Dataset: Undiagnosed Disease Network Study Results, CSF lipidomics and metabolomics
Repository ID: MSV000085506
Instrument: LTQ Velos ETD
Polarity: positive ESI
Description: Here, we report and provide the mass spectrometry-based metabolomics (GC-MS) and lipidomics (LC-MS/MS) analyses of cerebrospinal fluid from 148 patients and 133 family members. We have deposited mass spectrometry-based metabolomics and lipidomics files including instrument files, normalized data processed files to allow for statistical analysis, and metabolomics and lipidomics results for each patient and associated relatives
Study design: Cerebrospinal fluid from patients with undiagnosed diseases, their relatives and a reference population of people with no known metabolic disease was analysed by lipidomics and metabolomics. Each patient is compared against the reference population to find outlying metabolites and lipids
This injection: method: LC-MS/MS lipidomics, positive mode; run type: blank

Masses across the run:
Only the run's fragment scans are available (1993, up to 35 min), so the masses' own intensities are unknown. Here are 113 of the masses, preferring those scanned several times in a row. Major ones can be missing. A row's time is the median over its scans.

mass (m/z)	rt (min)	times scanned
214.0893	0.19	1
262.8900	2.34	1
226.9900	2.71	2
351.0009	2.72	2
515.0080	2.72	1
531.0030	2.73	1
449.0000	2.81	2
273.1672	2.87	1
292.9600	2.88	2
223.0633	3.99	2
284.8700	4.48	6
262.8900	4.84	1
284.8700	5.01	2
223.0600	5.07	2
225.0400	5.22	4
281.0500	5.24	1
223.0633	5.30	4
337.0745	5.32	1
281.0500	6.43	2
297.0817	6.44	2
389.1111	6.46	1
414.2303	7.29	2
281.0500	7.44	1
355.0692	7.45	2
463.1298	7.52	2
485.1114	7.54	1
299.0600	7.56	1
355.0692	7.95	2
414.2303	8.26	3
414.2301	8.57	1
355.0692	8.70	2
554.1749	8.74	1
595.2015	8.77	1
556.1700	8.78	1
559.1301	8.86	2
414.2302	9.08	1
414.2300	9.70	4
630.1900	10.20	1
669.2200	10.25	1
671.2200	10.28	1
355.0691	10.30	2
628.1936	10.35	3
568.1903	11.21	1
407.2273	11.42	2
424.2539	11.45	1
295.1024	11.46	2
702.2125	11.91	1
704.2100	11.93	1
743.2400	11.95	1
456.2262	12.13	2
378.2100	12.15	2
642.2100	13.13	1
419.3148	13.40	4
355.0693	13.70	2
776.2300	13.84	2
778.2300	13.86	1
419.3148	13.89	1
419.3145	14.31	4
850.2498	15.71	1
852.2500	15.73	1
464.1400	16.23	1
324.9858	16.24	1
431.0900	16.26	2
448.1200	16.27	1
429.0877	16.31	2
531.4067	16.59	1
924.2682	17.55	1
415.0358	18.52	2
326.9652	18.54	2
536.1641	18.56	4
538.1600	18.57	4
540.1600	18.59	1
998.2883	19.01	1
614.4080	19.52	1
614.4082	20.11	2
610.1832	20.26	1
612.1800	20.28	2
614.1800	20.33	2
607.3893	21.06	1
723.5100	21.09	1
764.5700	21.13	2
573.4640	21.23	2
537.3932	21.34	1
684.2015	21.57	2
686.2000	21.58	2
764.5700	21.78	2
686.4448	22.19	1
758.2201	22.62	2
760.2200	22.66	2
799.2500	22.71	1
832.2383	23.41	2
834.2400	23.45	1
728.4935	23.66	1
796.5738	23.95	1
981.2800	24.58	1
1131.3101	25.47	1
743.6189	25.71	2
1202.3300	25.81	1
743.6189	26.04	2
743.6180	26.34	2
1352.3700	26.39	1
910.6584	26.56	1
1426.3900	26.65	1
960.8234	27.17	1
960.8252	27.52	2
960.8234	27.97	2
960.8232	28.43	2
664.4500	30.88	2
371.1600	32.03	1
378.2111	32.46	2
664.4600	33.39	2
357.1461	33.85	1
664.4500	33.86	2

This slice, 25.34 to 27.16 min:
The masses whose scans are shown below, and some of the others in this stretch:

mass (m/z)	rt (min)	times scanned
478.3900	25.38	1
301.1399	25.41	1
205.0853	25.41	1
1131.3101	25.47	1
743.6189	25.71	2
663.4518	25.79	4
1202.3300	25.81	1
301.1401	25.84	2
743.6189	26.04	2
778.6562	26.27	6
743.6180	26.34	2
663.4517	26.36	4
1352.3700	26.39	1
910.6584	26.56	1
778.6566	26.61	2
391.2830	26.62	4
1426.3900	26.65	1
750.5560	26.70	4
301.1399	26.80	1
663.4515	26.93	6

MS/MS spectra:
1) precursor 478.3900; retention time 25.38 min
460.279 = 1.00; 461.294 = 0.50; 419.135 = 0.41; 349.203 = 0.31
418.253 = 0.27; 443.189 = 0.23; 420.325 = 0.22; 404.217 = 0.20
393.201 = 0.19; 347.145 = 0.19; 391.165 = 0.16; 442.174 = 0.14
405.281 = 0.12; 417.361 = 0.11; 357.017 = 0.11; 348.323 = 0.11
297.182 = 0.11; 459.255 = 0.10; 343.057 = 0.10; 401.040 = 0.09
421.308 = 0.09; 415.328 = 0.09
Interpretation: Ion formula probably C29H52NO4+. This scan alone may not settle the call. Some main peaks are unassigned, so the spectrum may be mixed.

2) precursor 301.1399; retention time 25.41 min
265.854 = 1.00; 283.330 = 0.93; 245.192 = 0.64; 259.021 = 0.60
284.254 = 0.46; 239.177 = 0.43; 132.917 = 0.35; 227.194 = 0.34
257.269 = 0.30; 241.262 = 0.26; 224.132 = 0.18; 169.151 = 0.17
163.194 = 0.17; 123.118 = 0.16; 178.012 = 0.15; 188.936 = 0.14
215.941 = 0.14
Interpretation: Ion formula probably C16H22NaO4+. This scan alone may not settle the call.

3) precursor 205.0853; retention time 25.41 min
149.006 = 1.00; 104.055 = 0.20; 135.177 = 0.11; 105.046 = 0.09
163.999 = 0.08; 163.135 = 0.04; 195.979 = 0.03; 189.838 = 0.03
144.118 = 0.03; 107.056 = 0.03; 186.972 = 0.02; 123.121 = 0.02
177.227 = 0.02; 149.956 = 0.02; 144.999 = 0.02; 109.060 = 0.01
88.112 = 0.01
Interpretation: Ion formula probably C12H13O3+. This scan alone may not settle the call. Some main peaks are unassigned, so the spectrum may be mixed.

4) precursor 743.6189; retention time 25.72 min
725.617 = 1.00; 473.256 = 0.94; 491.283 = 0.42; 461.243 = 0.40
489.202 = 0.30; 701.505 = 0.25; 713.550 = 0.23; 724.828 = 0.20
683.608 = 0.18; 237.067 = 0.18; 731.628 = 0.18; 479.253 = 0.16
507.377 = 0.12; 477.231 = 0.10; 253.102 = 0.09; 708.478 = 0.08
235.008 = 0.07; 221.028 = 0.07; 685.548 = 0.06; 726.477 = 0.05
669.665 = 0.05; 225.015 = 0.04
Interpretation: Ion formula probably C47H83O6+. Some main peaks are unassigned, so the spectrum may be mixed.

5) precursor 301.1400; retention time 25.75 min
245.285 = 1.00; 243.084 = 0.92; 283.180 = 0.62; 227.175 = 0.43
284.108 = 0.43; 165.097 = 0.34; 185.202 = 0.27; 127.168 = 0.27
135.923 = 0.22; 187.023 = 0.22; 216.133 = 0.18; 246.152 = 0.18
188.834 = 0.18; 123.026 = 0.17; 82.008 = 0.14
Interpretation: Ion formula probably C16H22NaO4+. Another ion of the same compound would help confirm this.

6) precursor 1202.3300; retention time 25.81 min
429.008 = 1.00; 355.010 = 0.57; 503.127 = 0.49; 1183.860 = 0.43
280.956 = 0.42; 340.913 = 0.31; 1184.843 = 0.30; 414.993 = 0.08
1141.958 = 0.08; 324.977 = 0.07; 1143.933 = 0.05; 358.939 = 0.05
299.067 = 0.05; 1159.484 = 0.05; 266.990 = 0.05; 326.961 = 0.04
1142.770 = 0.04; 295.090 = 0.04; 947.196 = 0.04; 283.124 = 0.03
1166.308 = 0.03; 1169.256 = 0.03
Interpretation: Likely siloxane background ion. This scan alone may not settle the call.

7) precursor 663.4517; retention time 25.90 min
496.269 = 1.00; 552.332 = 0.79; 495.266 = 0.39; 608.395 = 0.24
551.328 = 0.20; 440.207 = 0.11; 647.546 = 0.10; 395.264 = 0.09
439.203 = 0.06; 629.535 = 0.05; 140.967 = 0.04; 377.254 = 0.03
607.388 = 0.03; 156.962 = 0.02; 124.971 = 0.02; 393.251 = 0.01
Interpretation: Likely Tris(2,4-di-tert-butylphenyl)phosphate, CC(C)(C)c1ccc(OP(=O)(Oc2ccc(C(C)(C)C)cc2C(C)(C)C)Oc2ccc(C(C)(C)C)cc2C(C)(C)C)c(C(C)(C)C)c1 (C42H63O4P, [M+H]+).

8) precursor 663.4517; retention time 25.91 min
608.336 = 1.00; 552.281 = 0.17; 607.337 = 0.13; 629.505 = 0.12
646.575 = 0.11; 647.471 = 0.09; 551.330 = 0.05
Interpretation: Composition C42H64O4P+; not identified further. This scan alone may not settle the call. Some main peaks are unassigned, so the spectrum may be mixed.

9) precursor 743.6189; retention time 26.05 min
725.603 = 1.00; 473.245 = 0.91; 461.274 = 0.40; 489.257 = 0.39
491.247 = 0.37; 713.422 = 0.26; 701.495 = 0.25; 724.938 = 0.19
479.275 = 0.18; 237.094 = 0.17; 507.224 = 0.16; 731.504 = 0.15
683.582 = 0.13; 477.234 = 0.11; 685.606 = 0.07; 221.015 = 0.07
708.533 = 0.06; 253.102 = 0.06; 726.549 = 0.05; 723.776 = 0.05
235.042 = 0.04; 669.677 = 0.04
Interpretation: Ion formula probably C47H83O6+. Some main peaks are unassigned, so the spectrum may be mixed.

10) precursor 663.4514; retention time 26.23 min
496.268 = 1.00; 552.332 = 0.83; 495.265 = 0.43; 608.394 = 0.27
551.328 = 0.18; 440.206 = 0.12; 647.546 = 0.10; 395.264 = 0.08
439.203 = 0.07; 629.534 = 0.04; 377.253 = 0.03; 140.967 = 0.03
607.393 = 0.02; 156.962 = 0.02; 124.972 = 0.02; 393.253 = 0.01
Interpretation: Likely Tris(2,4-di-tert-butylphenyl)phosphate, CC(C)(C)c1ccc(OP(=O)(Oc2ccc(C(C)(C)C)cc2C(C)(C)C)Oc2ccc(C(C)(C)C)cc2C(C)(C)C)c(C(C)(C)C)c1 (C42H63O4P, [M+H]+).

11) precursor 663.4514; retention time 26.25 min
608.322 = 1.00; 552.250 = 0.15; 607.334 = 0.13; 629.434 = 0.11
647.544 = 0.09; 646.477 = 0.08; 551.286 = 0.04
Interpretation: Composition C42H64O4P+; not identified further. This scan alone may not settle the call. Some main peaks are unassigned, so the spectrum may be mixed.

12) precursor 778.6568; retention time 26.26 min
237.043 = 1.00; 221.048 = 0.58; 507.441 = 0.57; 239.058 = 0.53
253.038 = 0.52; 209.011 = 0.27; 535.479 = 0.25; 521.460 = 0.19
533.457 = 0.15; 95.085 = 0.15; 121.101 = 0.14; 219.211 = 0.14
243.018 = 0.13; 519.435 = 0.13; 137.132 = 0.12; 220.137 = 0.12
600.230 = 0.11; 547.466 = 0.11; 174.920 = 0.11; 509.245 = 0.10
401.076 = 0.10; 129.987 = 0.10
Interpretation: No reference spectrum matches. No formula scored well. By mass alone: 121.101 C9H13+, 95.085 C7H11+.

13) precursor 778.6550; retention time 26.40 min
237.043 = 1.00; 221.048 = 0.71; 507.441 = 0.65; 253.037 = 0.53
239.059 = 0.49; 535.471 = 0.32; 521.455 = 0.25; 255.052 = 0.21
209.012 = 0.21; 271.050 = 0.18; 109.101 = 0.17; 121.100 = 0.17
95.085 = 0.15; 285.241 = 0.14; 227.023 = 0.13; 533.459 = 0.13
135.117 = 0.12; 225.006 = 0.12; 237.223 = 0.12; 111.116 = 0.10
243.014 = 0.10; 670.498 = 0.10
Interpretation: Ion formula probably C47H88NO7+. This scan alone may not settle the call.

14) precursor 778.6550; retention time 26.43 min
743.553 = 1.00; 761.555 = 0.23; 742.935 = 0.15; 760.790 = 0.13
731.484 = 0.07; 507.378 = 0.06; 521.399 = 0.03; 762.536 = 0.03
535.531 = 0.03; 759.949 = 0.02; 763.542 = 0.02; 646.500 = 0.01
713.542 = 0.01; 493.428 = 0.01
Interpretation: Ion formula probably C47H88NO7+. This scan alone may not settle the call. Some main peaks are unassigned, so the spectrum may be mixed.

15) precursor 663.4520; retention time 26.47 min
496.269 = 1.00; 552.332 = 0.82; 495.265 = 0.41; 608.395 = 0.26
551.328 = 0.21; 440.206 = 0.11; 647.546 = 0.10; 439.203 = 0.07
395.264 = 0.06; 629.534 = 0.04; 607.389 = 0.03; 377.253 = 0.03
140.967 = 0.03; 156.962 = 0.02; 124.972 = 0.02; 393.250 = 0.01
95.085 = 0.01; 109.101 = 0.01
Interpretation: Likely Tris(2,4-di-tert-butylphenyl)phosphate, CC(C)(C)c1ccc(OP(=O)(Oc2ccc(C(C)(C)C)cc2C(C)(C)C)Oc2ccc(C(C)(C)C)cc2C(C)(C)C)c(C(C)(C)C)c1 (C42H63O4P, [M+H]+).

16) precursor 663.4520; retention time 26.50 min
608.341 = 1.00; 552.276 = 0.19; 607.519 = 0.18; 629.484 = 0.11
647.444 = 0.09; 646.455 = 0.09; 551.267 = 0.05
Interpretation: Composition C42H64O4P+; not identified further. This scan alone may not settle the call. Some main peaks are unassigned, so the spectrum may be mixed.

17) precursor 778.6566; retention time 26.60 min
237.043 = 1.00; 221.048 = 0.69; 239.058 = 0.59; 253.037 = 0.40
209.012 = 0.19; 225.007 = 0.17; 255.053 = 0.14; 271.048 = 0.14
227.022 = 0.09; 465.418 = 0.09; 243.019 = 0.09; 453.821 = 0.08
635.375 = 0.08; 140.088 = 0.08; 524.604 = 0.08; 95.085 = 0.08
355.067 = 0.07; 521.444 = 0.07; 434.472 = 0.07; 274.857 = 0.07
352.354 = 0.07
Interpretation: Ion formula probably C47H88NO7+. This scan alone may not settle the call.

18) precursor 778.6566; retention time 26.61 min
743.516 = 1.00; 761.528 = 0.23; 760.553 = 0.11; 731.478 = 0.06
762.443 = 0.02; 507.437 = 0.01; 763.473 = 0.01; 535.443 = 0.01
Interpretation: Ion formula probably C47H88NO7+. This scan alone may not settle the call. Some main peaks are unassigned, so the spectrum may be mixed.

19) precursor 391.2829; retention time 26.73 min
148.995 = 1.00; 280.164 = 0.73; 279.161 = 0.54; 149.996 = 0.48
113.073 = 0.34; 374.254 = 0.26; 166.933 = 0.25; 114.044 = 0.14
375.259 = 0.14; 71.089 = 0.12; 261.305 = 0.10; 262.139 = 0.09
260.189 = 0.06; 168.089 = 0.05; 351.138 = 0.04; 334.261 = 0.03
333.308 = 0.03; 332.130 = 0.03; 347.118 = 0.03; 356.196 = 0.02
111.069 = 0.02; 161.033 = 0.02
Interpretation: Ion formula probably C24H39O4+. Some main peaks are unassigned, so the spectrum may be mixed.

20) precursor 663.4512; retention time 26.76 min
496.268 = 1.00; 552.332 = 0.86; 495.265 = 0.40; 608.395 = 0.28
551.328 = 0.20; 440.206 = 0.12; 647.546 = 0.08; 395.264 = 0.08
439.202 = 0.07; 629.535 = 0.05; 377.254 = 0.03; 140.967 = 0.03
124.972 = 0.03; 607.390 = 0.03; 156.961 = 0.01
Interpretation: Likely Tris(2,4-di-tert-butylphenyl)phosphate, CC(C)(C)c1ccc(OP(=O)(Oc2ccc(C(C)(C)C)cc2C(C)(C)C)Oc2ccc(C(C)(C)C)cc2C(C)(C)C)c(C(C)(C)C)c1 (C42H63O4P, [M+H]+).

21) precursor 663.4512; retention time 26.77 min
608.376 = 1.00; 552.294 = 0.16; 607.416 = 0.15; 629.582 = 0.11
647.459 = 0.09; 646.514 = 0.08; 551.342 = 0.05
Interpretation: Composition C42H64O4P+; not identified further. This scan alone may not settle the call. Some main peaks are unassigned, so the spectrum may be mixed.

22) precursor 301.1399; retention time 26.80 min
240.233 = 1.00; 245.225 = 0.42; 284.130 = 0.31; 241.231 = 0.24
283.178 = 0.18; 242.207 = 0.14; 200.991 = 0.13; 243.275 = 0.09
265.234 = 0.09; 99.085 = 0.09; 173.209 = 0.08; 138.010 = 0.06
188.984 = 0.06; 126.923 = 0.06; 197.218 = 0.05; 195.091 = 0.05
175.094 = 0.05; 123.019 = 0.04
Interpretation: Ion formula probably C16H22NaO4+. This scan alone may not settle the call.

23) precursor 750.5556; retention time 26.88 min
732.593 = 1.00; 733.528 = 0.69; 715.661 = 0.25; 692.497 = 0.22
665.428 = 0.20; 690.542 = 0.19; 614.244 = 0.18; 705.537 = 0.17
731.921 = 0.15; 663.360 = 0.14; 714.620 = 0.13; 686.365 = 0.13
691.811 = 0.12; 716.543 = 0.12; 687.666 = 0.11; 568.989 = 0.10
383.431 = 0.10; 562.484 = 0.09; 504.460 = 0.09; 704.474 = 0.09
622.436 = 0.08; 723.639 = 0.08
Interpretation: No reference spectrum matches. No formula scored well. Neutral losses: NH3 to 733.528, CH3NO to 705.537.

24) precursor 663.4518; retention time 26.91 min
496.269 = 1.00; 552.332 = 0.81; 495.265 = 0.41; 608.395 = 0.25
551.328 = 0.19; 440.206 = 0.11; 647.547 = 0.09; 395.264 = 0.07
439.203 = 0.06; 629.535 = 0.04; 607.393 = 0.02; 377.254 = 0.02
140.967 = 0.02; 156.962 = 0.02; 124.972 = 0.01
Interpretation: Likely Tris(2,4-di-tert-butylphenyl)phosphate, CC(C)(C)c1ccc(OP(=O)(Oc2ccc(C(C)(C)C)cc2C(C)(C)C)Oc2ccc(C(C)(C)C)cc2C(C)(C)C)c(C(C)(C)C)c1 (C42H63O4P, [M+H]+).

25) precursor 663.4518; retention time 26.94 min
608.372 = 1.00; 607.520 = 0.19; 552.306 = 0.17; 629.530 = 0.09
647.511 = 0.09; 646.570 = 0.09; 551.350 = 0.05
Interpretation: Composition C42H64O4P+; not identified further. This scan alone may not settle the call. Some main peaks are unassigned, so the spectrum may be mixed.

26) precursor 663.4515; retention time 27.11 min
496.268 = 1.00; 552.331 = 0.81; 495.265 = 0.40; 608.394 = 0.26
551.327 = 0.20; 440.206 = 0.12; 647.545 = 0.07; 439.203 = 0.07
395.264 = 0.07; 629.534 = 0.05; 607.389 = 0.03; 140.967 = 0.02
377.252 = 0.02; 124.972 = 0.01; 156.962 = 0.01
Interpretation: Likely Tris(2,4-di-tert-butylphenyl)phosphate, CC(C)(C)c1ccc(OP(=O)(Oc2ccc(C(C)(C)C)cc2C(C)(C)C)Oc2ccc(C(C)(C)C)cc2C(C)(C)C)c(C(C)(C)C)c1 (C42H63O4P, [M+H]+).

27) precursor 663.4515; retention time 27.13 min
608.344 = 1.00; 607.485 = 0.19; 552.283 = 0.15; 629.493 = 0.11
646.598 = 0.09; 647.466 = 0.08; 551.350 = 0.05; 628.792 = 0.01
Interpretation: Composition C42H64O4P+; not identified further. This scan alone may not settle the call. Some main peaks are unassigned, so the spectrum may be mixed.

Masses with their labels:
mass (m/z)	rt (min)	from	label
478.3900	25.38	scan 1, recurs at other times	tentatively C29H52NO4+ (the spectrum may be mixed) (perhaps background, or a peak's tail)
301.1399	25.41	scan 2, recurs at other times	tentatively C16H22NaO4+ (perhaps background, or a peak's tail)
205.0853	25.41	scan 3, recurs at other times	tentatively C12H13O3+ (the spectrum may be mixed) (perhaps background, or a peak's tail)
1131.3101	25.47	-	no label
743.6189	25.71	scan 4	tentatively C47H83O6+ (the spectrum may be mixed)
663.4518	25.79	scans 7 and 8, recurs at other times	likely Tris(2,4-di-tert-butylphenyl)phosphate, C42H63O4P [M+H]+, usually a lab contaminant (perhaps background, or a peak's tail)
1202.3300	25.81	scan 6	probably a siloxane background ion
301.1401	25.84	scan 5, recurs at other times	tentatively C16H22NaO4+ (perhaps background, or a peak's tail)
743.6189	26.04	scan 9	tentatively C47H83O6+ (the spectrum may be mixed)
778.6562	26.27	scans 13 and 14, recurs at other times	tentatively C47H88NO7+ (perhaps background, or a peak's tail)
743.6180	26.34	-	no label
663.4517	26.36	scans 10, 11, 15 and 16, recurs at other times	likely Tris(2,4-di-tert-butylphenyl)phosphate, C42H63O4P [M+H]+, usually a lab contaminant (perhaps background, or a peak's tail)
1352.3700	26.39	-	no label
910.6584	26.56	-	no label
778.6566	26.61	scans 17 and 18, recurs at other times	tentatively C47H88NO7+ (perhaps background, or a peak's tail)
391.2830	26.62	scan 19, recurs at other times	tentatively C24H39O4+ (the spectrum may be mixed) (perhaps background, or a peak's tail)
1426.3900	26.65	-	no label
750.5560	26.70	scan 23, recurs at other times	no label (perhaps background, or a peak's tail)
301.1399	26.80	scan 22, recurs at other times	tentatively C16H22NaO4+ (perhaps background, or a peak's tail)
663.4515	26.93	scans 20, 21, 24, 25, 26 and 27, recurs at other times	likely Tris(2,4-di-tert-butylphenyl)phosphate, C42H63O4P [M+H]+, usually a lab contaminant (perhaps background, or a peak's tail)